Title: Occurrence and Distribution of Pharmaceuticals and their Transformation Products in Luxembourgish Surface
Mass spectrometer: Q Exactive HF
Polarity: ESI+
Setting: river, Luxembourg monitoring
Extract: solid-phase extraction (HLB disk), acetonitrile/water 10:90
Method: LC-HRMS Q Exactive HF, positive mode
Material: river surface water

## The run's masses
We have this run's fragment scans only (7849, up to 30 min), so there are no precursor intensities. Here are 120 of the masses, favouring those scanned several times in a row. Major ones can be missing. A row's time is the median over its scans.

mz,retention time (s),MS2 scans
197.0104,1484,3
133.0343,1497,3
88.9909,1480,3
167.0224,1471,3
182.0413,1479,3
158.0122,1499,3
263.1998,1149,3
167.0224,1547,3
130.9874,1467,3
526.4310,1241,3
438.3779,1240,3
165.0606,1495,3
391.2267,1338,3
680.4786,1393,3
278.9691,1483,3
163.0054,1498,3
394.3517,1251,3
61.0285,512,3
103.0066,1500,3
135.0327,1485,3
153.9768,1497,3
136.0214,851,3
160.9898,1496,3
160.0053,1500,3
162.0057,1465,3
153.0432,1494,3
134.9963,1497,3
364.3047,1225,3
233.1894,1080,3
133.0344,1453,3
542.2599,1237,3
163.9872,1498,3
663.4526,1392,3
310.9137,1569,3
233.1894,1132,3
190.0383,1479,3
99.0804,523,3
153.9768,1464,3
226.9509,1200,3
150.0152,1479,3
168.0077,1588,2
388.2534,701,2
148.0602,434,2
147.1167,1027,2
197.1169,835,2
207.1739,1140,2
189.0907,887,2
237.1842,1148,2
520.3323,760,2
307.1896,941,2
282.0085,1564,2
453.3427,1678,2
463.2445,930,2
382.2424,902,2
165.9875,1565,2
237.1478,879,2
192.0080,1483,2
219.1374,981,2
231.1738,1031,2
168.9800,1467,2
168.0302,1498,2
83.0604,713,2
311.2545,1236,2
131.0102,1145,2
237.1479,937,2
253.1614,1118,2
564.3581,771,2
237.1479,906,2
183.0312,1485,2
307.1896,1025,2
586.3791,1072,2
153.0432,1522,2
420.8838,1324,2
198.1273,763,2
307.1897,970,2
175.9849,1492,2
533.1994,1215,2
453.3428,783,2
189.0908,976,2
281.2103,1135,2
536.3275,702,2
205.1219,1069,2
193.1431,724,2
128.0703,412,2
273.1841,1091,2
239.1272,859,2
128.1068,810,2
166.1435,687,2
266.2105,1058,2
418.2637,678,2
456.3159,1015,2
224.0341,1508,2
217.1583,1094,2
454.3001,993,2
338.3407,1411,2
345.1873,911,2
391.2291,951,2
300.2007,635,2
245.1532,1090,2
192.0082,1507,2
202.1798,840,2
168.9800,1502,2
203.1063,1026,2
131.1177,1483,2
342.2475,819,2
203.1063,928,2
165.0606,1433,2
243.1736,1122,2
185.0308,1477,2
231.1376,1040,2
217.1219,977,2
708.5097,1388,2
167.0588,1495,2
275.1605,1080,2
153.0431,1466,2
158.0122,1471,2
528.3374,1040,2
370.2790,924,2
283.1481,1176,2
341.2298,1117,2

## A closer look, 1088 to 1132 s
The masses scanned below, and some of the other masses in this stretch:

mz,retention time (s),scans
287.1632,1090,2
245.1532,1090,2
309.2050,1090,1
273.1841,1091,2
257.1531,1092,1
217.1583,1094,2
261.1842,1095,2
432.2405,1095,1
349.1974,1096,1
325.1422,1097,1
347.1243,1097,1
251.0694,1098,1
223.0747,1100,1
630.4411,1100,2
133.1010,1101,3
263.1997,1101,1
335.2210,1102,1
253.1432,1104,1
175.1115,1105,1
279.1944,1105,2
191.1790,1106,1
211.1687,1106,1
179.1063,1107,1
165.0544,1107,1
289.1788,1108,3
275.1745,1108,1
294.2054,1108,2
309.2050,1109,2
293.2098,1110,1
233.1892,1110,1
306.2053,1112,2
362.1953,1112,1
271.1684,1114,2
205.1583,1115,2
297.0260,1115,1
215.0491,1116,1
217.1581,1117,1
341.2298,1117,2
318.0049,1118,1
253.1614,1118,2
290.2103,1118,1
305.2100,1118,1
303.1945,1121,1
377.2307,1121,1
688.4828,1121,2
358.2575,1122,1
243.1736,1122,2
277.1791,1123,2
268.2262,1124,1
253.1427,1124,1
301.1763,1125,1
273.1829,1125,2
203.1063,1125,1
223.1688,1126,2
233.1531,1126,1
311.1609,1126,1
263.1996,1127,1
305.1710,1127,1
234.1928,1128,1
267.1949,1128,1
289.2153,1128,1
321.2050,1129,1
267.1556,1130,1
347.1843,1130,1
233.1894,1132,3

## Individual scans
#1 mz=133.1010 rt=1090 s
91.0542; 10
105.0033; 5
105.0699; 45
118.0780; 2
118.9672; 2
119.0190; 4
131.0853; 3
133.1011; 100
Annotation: The ion is C10H13+.
Peaks:
m/z 91.0542 C7H7+ (C3H6 lost)
m/z 105.0699 C8H9+ (C2H4 lost)
m/z 133.1011 C10H13+ precursor

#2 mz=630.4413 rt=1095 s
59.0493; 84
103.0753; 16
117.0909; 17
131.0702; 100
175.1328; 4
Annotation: Likely formula C30H60O12 ([M+NH4]+, ion C30H64NO12+).
Peaks:
m/z 59.0493 C3H7O+
m/z 103.0753 C5H11O2+
m/z 117.0909 C6H13O2+
m/z 131.0702 C6H11O3+
m/z 175.1328 C9H19O3+
Possible structures for C30H60O12 [M+NH4]+ (probability):
CC(O)COC(C)COC(C)COC(C)COC(C)COC(C)COC(C)COC(C)COC(C)COC(C)C(=O)O (in silico) 0.11
CC(O)COC(C)COC(C)COC(C)COC(C)COC(C)COC(C)COC(C)COC(C)COCCC(=O)O 0.04
not listed 0.85

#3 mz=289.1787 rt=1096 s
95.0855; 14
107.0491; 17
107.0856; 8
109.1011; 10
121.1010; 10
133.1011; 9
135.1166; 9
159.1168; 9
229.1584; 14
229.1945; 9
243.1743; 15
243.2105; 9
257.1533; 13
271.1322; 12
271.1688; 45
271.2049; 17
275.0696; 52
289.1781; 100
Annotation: Ion formula probably C18H25O3+.
Peaks:
m/z 95.0855 C7H11+
m/z 107.0491 C7H7O+
m/z 107.0856 C8H11+
m/z 109.1011 C8H13+
m/z 121.1010 C9H13+
m/z 133.1011 C10H13+
m/z 135.1166 C10H15+
m/z 159.1168 C12H15+
m/z 229.1584 C16H21O+ (C2H4O2 lost)
m/z 243.1743 C17H23O+ (CH2O2 lost)
m/z 257.1533 C17H21O2+ (CH4O lost)
m/z 271.1688 C18H23O2+ (H2O lost)
m/z 289.1781 C18H25O3+ precursor

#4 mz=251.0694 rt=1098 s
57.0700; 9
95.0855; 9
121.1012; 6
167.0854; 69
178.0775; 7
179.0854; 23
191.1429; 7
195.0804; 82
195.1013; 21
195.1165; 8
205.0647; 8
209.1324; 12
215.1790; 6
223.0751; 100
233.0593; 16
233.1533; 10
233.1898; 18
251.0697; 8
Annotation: Likely formula C16H10O3 ([M+H]+, ion C16H11O3+).
Peaks:
m/z 167.0854 C13H11+ (C3O3 lost)
m/z 179.0854 C14H11+ (C2O3 lost)
m/z 195.0804 C14H11O+ (C2O2 lost)
m/z 205.0647 C15H9O+ (CH2O2 lost)
m/z 223.0751 C15H11O2+ (CO lost)
m/z 233.0593 C16H9O2+ (H2O lost)
m/z 251.0697 C16H11O3+ precursor

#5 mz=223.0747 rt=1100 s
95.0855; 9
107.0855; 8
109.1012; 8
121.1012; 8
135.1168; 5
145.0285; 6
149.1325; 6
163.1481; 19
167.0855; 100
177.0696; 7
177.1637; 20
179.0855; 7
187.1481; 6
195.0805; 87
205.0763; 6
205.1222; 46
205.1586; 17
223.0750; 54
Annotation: The ion is C15H11O2+.
Peaks:
m/z 145.0285 C9H5O2+ (C6H6 lost)
m/z 167.0855 C13H11+ (C2O2 lost)
m/z 177.0696 C14H9+ (CH2O2 lost)
m/z 179.0855 C14H11+ (CO2 lost)
m/z 195.0805 C14H11O+ (CO lost)
m/z 223.0750 C15H11O2+ precursor

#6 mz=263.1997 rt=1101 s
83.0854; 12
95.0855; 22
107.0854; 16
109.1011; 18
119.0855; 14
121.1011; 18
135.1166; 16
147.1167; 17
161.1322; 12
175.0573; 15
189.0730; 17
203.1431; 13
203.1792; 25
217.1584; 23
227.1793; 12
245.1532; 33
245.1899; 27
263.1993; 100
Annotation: The ion is C17H27O2+.
Peaks:
m/z 83.0854 C6H11+
m/z 95.0855 C7H11+
m/z 107.0854 C8H11+
m/z 109.1011 C8H13+
m/z 119.0855 C9H11+
m/z 121.1011 C9H13+
m/z 135.1166 C10H15+
m/z 147.1167 C11H15+
m/z 161.1322 C12H17+
m/z 203.1431 C14H19O+ (C3H8O lost)
m/z 203.1792 C15H23+ (C2H4O2 lost)
m/z 217.1584 C15H21O+ (C2H6O lost)
m/z 227.1793 C17H23+ (2 H2O lost)
m/z 245.1899 C17H25O+ (H2O lost)
m/z 263.1993 C17H27O2+ precursor

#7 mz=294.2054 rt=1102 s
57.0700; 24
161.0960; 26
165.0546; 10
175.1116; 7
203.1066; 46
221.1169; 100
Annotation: The ion is C17H28NO3+.
Peaks:
m/z 57.0700 C4H9+
m/z 161.0960 C11H13O+
m/z 165.0546 C9H9O3+
m/z 175.1116 C12H15O+
m/z 221.1169 C13H17O3+ (C4H11N lost)

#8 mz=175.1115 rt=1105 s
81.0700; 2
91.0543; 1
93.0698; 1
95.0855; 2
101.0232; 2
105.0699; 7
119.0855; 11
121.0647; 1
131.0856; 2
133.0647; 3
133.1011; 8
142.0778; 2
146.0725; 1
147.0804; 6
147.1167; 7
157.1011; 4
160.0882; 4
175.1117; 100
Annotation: The ion is C12H15O+.
Peaks:
m/z 81.0700 C6H9+ (C6H6O lost)
m/z 91.0543 C7H7+ (C5H8O lost)
m/z 93.0698 C7H9+ (C5H6O lost)
m/z 95.0855 C7H11+ (C5H4O lost)
m/z 105.0699 C8H9+ (C4H6O lost)
m/z 119.0855 C9H11+ (C3H4O lost)
m/z 121.0647 C8H9O+ (C4H6 lost)
m/z 131.0856 C10H11+ (C2H4O lost)
m/z 133.0647 C9H9O+ (C3H6 lost)
m/z 133.1011 C10H13+ (C2H2O lost)
m/z 142.0778 C11H10+•
m/z 147.0804 C10H11O+ (C2H4 lost)
m/z 147.1167 C11H15+ (CO lost)
m/z 157.1011 C12H13+ (H2O lost)
m/z 160.0882 C11H12O+•
m/z 175.1117 C12H15O+ precursor

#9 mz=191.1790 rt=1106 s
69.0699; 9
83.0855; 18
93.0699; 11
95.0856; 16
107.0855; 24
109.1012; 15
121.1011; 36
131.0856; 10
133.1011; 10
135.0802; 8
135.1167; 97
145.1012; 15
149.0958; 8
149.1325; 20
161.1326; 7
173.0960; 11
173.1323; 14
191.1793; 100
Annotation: The ion is C14H23+.
Peaks:
m/z 69.0699 C5H9+
m/z 83.0855 C6H11+
m/z 93.0699 C7H9+ (C7H14 lost)
m/z 95.0856 C7H11+ (C7H12 lost)
m/z 107.0855 C8H11+ (C6H12 lost)
m/z 109.1012 C8H13+ (C6H10 lost)
m/z 121.1011 C9H13+ (C5H10 lost)
m/z 133.1011 C10H13+ (C4H10 lost)
m/z 135.1167 C10H15+ (C4H8 lost)
m/z 149.1325 C11H17+ (C3H6 lost)
m/z 161.1326 C12H17+ (C2H6 lost)
m/z 191.1793 C14H23+ precursor

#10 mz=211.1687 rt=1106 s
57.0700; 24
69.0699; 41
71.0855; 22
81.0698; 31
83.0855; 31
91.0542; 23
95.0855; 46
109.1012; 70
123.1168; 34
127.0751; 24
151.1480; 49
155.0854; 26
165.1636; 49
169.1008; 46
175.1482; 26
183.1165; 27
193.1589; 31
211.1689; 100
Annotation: The ion is C13H23O2+.
Peaks:
m/z 57.0700 C4H9+
m/z 69.0699 C5H9+
m/z 71.0855 C5H11+
m/z 81.0698 C6H9+
m/z 83.0855 C6H11+
m/z 91.0542 C7H7+
m/z 95.0855 C7H11+
m/z 109.1012 C8H13+
m/z 123.1168 C9H15+ (C4H8O2 lost)
m/z 127.0751 C7H11O2+ (C6H12 lost)
m/z 151.1480 C11H19+ (C2H4O2 lost)
m/z 165.1636 C12H21+ (CH2O2 lost)
m/z 175.1482 C13H19+ (2 H2O lost)
m/z 193.1589 C13H21O+ (H2O lost)
m/z 211.1689 C13H23O2+ precursor

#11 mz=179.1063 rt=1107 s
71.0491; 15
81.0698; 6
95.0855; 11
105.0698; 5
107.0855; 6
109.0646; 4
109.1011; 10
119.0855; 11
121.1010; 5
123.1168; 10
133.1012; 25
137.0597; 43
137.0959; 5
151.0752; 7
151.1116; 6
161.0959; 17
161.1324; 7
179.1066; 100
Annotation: The ion is C11H15O2+.
Peaks:
m/z 71.0491 C4H7O+
m/z 81.0698 C6H9+ (C5H6O2 lost)
m/z 95.0855 C7H11+ (C4H4O2 lost)
m/z 105.0698 C8H9+ (C3H6O2 lost)
m/z 107.0855 C8H11+ (C3H4O2 lost)
m/z 109.0646 C7H9O+ (C4H6O lost)
m/z 109.1011 C8H13+ (C3H2O2 lost)
m/z 119.0855 C9H11+ (C2H4O2 lost)
m/z 121.1010 C9H13+ (C2H2O2 lost)
m/z 123.1168 C9H15+ (C2O2 lost)
m/z 133.1012 C10H13+ (CH2O2 lost)
m/z 137.0597 C8H9O2+ (C3H6 lost)
m/z 137.0959 C9H13O+ (C2H2O lost)
m/z 151.0752 C9H11O2+ (C2H4 lost)
m/z 151.1116 C10H15O+ (CO lost)
m/z 161.0959 C11H13O+ (H2O lost)
m/z 179.1066 C11H15O2+ precursor

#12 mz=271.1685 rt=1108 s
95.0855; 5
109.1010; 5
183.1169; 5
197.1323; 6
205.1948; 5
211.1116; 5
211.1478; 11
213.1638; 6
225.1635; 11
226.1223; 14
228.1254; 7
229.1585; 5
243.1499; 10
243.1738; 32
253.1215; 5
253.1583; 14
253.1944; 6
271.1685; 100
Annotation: The ion is C18H23O2+.
Peaks:
m/z 95.0855 C7H11+
m/z 109.1010 C8H13+
m/z 183.1169 C14H15+ (C4H8O2 lost)
m/z 197.1323 C15H17+ (C3H6O2 lost)
m/z 211.1116 C15H15O+ (C3H8O lost)
m/z 211.1478 C16H19+ (C2H4O2 lost)
m/z 213.1638 C16H21+ (C2H2O2 lost)
m/z 225.1635 C17H21+ (CH2O2 lost)
m/z 229.1585 C16H21O+ (C2H2O lost)
m/z 243.1738 C17H23O+ (CO lost)
m/z 253.1583 C18H21O+ (H2O lost)
m/z 271.1685 C18H23O2+ precursor

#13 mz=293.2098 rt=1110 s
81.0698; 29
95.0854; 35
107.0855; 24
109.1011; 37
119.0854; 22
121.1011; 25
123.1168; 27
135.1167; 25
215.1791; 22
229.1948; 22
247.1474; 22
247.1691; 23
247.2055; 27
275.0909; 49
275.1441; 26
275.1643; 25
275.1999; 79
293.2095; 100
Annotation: The ion is C18H29O3+.
Peaks:
m/z 81.0698 C6H9+
m/z 95.0854 C7H11+
m/z 107.0855 C8H11+
m/z 109.1011 C8H13+
m/z 119.0854 C9H11+
m/z 121.1011 C9H13+
m/z 123.1168 C9H15+
m/z 135.1167 C10H15+
m/z 215.1791 C16H23+ (C2H6O3 lost)
m/z 229.1948 C17H25+ (CH2O2 + H2O lost)
m/z 247.1691 C16H23O2+ (C2H6O lost)
m/z 247.2055 C17H27O+ (CH2O2 lost)
m/z 275.1999 C18H27O2+ (H2O lost)
m/z 293.2095 C18H29O3+ precursor

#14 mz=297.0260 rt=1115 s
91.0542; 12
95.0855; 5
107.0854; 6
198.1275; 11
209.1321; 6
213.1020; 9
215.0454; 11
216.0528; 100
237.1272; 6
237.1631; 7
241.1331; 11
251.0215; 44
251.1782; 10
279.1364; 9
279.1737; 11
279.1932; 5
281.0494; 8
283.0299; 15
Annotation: Ranked ion formulas (unconfirmed): C11H10N2O6P+, score 0.24. Losses from the precursor: CH2O2 to 251.0215. By mass alone: 95.0855 C7H11+, 91.0542 C7H7+.

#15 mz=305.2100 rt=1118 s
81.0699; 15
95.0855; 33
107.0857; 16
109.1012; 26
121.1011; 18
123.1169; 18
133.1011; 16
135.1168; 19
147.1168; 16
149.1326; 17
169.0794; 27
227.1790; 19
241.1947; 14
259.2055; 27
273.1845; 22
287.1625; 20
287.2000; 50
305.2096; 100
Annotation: The ion is C19H29O3+.
Peaks:
m/z 81.0699 C6H9+
m/z 95.0855 C7H11+
m/z 107.0857 C8H11+
m/z 109.1012 C8H13+
m/z 121.1011 C9H13+
m/z 123.1169 C9H15+
m/z 133.1011 C10H13+
m/z 135.1168 C10H15+
m/z 147.1168 C11H15+
m/z 149.1326 C11H17+
m/z 227.1790 C17H23+ (C2H6O3 lost)
m/z 241.1947 C18H25+ (CH2O2 + H2O lost)
m/z 259.2055 C18H27O+ (CH2O2 lost)
m/z 273.1845 C18H25O2+ (CH4O lost)
m/z 287.2000 C19H27O2+ (H2O lost)
m/z 305.2096 C19H29O3+ precursor

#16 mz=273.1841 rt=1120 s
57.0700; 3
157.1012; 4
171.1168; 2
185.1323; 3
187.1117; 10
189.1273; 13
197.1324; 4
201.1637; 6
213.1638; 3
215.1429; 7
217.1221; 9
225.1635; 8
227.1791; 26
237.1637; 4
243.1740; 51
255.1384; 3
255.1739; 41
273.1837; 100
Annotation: The ion is C18H25O2+.
Peaks:
m/z 57.0700 C4H9+
m/z 157.1012 C12H13+
m/z 171.1168 C13H15+
m/z 185.1323 C14H17+ (C4H8O2 lost)
m/z 187.1117 C13H15O+ (C5H10O lost)
m/z 189.1273 C13H17O+ (C5H8O lost)
m/z 197.1324 C15H17+ (C3H8O2 lost)
m/z 201.1637 C15H21+ (C3H4O2 lost)
m/z 213.1638 C16H21+ (C2H4O2 lost)
m/z 215.1429 C15H19O+ (C3H6O lost)
m/z 217.1221 C14H17O2+ (C4H8 lost)
m/z 225.1635 C17H21+ (CH4O2 lost)
m/z 227.1791 C17H23+ (CH2O2 lost)
m/z 237.1637 C18H21+ (2 H2O lost)
m/z 243.1740 C17H23O+ (CH2O lost)
m/z 255.1739 C18H23O+ (H2O lost)
m/z 273.1837 C18H25O2+ precursor

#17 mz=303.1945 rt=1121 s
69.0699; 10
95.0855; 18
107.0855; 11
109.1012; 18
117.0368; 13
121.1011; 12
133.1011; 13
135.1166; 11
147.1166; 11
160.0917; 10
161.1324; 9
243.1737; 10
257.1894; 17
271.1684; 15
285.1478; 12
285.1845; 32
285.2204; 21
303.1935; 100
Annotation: The ion is C19H27O3+. A better scan would help confirm this.
Peaks:
m/z 69.0699 C5H9+
m/z 95.0855 C7H11+
m/z 107.0855 C8H11+
m/z 109.1012 C8H13+
m/z 121.1011 C9H13+
m/z 133.1011 C10H13+
m/z 135.1166 C10H15+
m/z 147.1166 C11H15+
m/z 161.1324 C12H17+
m/z 243.1737 C17H23O+ (C2H4O2 lost)
m/z 257.1894 C18H25O+ (CH2O2 lost)
m/z 271.1684 C18H23O2+ (CH4O lost)
m/z 285.1845 C19H25O2+ (H2O lost)
m/z 303.1935 C19H27O3+ precursor

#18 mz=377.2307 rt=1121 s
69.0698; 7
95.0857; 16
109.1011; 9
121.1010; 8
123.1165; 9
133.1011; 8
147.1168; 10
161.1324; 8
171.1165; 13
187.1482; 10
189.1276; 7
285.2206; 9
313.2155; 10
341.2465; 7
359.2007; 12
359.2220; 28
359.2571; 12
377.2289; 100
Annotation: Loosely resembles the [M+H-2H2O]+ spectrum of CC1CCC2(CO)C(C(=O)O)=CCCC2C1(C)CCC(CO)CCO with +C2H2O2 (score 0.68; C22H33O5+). Ranked ion formulas (unconfirmed): C22H33O5+, score 0.89. Under C22H33O5+: assigned ions: 359.2220 C22H31O4+, 313.2155 C21H29O2+, 285.2206 C20H29O+, 189.1276 C13H17O+, 187.1482 C14H19+, 171.1165 C13H15+, 161.1324 C12H17+, 147.1168 C11H15+, 133.1011 C10H13+, 123.1165 C9H15+, 121.1010 C9H13+, 109.1011 C8H13+, 95.0857 C7H11+, 69.0698 C5H9+. Losses from the precursor: H2O to 359.2220, CH2O2 + H2O to 313.2155.

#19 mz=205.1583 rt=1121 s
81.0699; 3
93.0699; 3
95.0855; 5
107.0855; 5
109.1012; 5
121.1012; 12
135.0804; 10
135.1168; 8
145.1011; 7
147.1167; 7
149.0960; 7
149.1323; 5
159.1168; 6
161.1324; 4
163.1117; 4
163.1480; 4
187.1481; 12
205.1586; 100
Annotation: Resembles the [M+H]+ spectrum of b-Caryophyllene oxide (C=C1CCC2OC2(C)CCC2C1CC2(C)C, m/z 221.1900); the precursor differs by -CH4. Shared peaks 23, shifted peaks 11. Ion C14H21O+, neutral C14H20O. The scaffold is a hypothesis.
Peaks:
m/z 81.0699 C6H9+
m/z 93.0699 C7H9+
m/z 95.0855 C7H11+
m/z 107.0855 C8H11+ (C6H10O lost)
m/z 109.1012 C8H13+ (C6H8O lost)
m/z 121.1012 C9H13+ (C5H8O lost)
m/z 135.0804 C9H11O+ (C5H10 lost)
m/z 135.1168 C10H15+ (C4H6O lost)
m/z 145.1011 C11H13+ (C3H8O lost)
m/z 147.1167 C11H15+ (C3H6O lost)
m/z 149.0960 C10H13O+ (C4H8 lost)
m/z 149.1323 C11H17+ (C3H4O lost)
m/z 159.1168 C12H15+ (C2H6O lost)
m/z 161.1324 C12H17+ (C2H4O lost)
m/z 163.1117 C11H15O+ (C3H6 lost)
m/z 163.1480 C12H19+ (C2H2O lost)
m/z 187.1481 C14H19+ (H2O lost)
m/z 205.1586 C14H21O+ precursor

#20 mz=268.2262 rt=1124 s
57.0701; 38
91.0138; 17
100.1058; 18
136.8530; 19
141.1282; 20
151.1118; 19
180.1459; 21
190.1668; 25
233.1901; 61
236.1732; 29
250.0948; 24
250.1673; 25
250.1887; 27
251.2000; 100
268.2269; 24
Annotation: The ion is C16H30NO2+.
Peaks:
m/z 57.0701 C4H9+
m/z 141.1282 C9H17O+
m/z 151.1118 C10H15O+
m/z 233.1901 C16H25O+ (H2O + NH3 lost)
m/z 251.2000 C16H27O2+ (NH3 lost)
m/z 268.2269 C16H30NO2+ precursor

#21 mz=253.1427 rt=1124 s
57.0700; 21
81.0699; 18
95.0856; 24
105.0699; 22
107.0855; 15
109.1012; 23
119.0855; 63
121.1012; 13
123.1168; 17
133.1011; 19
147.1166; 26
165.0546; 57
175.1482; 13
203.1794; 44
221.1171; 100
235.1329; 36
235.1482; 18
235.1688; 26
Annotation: Likely formula C14H20O4 ([M+H]+, ion C14H21O4+).
Peaks:
m/z 57.0700 C4H9+
m/z 81.0699 C6H9+
m/z 95.0856 C7H11+
m/z 105.0699 C8H9+
m/z 107.0855 C8H11+
m/z 109.1012 C8H13+
m/z 119.0855 C9H11+
m/z 121.1012 C9H13+
m/z 123.1168 C9H15+
m/z 133.1011 C10H13+
m/z 147.1166 C11H15+
m/z 165.0546 C9H9O3+ (C5H12O lost)
m/z 175.1482 C13H19+ (CH2O4 lost)
m/z 221.1171 C13H17O3+ (CH4O lost)
m/z 235.1329 C14H19O3+ (H2O lost)

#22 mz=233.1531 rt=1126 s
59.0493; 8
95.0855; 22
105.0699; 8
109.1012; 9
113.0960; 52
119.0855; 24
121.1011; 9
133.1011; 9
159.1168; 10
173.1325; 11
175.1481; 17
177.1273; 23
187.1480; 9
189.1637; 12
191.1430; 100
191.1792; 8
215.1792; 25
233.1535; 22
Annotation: The ion is C15H21O2+.
Peaks:
m/z 59.0493 C3H7O+
m/z 95.0855 C7H11+
m/z 105.0699 C8H9+
m/z 109.1012 C8H13+
m/z 113.0960 C7H13O+
m/z 119.0855 C9H11+
m/z 121.1011 C9H13+
m/z 133.1011 C10H13+
m/z 159.1168 C12H15+ (C3H6O2 lost)
m/z 173.1325 C13H17+ (C2H4O2 lost)
m/z 175.1481 C13H19+ (C2H2O2 lost)
m/z 177.1273 C12H17O+ (C3H4O lost)
m/z 187.1480 C14H19+ (CH2O2 lost)
m/z 189.1637 C14H21+ (CO2 lost)
m/z 191.1430 C13H19O+ (C2H2O lost)
m/z 233.1535 C15H21O2+ precursor

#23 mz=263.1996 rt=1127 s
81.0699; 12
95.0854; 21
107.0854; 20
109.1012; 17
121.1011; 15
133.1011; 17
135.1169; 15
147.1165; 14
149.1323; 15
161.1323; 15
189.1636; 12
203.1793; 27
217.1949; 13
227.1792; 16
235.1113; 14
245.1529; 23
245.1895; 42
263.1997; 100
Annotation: The ion is C17H27O2+.
Peaks:
m/z 81.0699 C6H9+
m/z 95.0854 C7H11+
m/z 107.0854 C8H11+
m/z 109.1012 C8H13+
m/z 121.1011 C9H13+
m/z 133.1011 C10H13+
m/z 135.1169 C10H15+
m/z 147.1165 C11H15+
m/z 149.1323 C11H17+
m/z 161.1323 C12H17+
m/z 189.1636 C14H21+ (C3H6O2 lost)
m/z 203.1793 C15H23+ (C2H4O2 lost)
m/z 217.1949 C16H25+ (CH2O2 lost)
m/z 227.1792 C17H23+ (2 H2O lost)
m/z 245.1895 C17H25O+ (H2O lost)
m/z 263.1997 C17H27O2+ precursor

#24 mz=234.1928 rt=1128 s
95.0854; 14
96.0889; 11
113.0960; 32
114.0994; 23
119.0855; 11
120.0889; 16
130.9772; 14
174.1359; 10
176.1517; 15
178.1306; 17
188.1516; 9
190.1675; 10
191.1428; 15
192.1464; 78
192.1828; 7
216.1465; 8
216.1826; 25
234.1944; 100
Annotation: The ion is C16H25O+. The selected precursor is its M+1 isotope peak.

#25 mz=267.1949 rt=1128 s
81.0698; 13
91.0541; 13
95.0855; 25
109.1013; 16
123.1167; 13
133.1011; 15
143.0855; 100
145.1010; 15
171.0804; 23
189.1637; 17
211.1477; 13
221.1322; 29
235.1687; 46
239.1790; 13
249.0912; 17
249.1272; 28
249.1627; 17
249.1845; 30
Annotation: The ion is C16H27O3+.
Peaks:
m/z 81.0698 C6H9+
m/z 91.0541 C7H7+
m/z 95.0855 C7H11+
m/z 109.1013 C8H13+
m/z 123.1167 C9H15+
m/z 133.1011 C10H13+
m/z 143.0855 C11H11+
m/z 145.1010 C11H13+
m/z 189.1637 C14H21+ (C2H6O3 lost)
m/z 235.1687 C15H23O2+ (CH4O lost)
m/z 249.1845 C16H25O2+ (H2O lost)

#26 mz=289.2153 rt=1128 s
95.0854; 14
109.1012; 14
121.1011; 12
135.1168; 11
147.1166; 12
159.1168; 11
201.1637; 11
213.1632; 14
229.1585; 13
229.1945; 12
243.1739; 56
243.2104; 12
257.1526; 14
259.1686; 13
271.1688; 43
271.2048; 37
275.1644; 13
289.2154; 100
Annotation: The ion is C19H29O2+.
Peaks:
m/z 95.0854 C7H11+
m/z 109.1012 C8H13+
m/z 121.1011 C9H13+
m/z 135.1168 C10H15+
m/z 147.1166 C11H15+
m/z 159.1168 C12H15+
m/z 201.1637 C15H21+ (C4H8O2 lost)
m/z 213.1632 C16H21+ (C3H8O2 lost)
m/z 229.1585 C16H21O+ (C3H8O lost)
m/z 229.1945 C17H25+ (C2H4O2 lost)
m/z 243.1739 C17H23O+ (C2H6O lost)
m/z 243.2104 C18H27+ (CH2O2 lost)
m/z 259.1686 C17H23O2+ (C2H6 lost)
m/z 271.2048 C19H27O+ (H2O lost)
m/z 289.2154 C19H29O2+ precursor

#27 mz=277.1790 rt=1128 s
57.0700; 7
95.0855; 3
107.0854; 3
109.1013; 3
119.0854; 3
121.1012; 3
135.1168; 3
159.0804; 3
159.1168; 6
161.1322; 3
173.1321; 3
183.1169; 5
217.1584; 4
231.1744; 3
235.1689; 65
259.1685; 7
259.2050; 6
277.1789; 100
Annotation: The ion is C17H25O3+.
Peaks:
m/z 57.0700 C4H9+
m/z 95.0855 C7H11+
m/z 107.0854 C8H11+
m/z 109.1013 C8H13+
m/z 119.0854 C9H11+
m/z 121.1012 C9H13+
m/z 135.1168 C10H15+
m/z 159.0804 C11H11O+
m/z 159.1168 C12H15+
m/z 161.1322 C12H17+
m/z 173.1321 C13H17+
m/z 183.1169 C14H15+
m/z 217.1584 C15H21O+ (C2H4O2 lost)
m/z 231.1744 C16H23O+ (CH2O2 lost)
m/z 235.1689 C15H23O2+ (C2H2O lost)
m/z 259.1685 C17H23O2+ (H2O lost)
m/z 277.1789 C17H25O3+ precursor

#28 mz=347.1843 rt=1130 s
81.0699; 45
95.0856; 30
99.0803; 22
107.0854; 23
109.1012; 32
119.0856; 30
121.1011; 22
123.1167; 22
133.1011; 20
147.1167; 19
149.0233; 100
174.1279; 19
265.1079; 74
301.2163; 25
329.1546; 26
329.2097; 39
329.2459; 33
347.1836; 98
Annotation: Ion formula probably C20H27O5+.
Peaks:
m/z 81.0699 C6H9+
m/z 95.0856 C7H11+
m/z 99.0803 C6H11O+
m/z 107.0854 C8H11+
m/z 109.1012 C8H13+
m/z 119.0856 C9H11+
m/z 121.1011 C9H13+
m/z 123.1167 C9H15+
m/z 133.1011 C10H13+
m/z 147.1167 C11H15+
m/z 149.0233 C8H5O3+
m/z 265.1079 C14H17O5+ (C6H10 lost)
m/z 347.1836 C20H27O5+ precursor

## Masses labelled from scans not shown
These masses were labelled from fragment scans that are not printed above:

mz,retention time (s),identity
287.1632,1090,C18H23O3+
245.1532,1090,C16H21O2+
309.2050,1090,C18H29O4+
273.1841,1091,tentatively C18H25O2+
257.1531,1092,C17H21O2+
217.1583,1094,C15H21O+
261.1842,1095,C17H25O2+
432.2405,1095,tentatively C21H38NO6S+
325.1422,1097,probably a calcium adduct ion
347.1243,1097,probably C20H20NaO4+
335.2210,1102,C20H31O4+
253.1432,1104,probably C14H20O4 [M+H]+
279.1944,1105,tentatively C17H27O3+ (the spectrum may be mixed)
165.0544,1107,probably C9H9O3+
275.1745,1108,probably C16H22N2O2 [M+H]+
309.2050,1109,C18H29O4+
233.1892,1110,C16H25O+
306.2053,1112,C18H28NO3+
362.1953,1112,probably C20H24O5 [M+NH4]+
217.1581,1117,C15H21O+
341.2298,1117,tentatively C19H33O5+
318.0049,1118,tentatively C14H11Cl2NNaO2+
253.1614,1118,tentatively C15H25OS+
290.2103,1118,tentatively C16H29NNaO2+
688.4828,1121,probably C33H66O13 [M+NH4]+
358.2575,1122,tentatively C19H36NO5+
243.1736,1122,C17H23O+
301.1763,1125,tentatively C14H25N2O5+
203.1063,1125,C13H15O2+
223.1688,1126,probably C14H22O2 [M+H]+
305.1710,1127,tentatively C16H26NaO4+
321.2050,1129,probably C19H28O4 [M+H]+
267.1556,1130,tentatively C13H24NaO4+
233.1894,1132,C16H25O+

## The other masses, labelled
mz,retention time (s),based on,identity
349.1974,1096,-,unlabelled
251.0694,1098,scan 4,probably C16H10O3 [M+H]+
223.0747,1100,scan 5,C15H11O2+
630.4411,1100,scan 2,probably C30H60O12 [M+NH4]+
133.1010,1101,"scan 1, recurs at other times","C10H13+ (perhaps background, or a peak's tail)"
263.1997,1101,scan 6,C17H27O2+
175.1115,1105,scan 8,C12H15O+
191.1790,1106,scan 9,C14H23+
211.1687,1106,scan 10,C13H23O2+
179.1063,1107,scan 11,C11H15O2+
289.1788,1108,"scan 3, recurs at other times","tentatively C18H25O3+ (perhaps background, or a peak's tail)"
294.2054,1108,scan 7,C17H28NO3+
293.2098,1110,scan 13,C18H29O3+
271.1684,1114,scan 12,C18H23O2+
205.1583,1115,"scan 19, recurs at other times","probably C14H20O [M+H]+ (perhaps background, or a peak's tail)"
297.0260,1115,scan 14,unlabelled
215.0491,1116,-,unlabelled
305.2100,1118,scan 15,C19H29O3+
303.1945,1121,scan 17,probably C19H27O3+
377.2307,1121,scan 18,unlabelled
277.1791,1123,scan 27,C17H25O3+
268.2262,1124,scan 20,C16H30NO2+
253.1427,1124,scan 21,probably C14H20O4 [M+H]+
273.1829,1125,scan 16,C18H25O2+
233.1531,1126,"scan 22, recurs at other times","C15H21O2+ (perhaps background, or a peak's tail)"
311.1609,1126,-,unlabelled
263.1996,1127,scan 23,C17H27O2+
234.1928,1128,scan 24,perhaps an isotope peak of C16H25O+
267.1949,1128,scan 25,C16H27O3+
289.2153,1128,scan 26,C19H29O2+
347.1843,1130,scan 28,tentatively C20H27O5+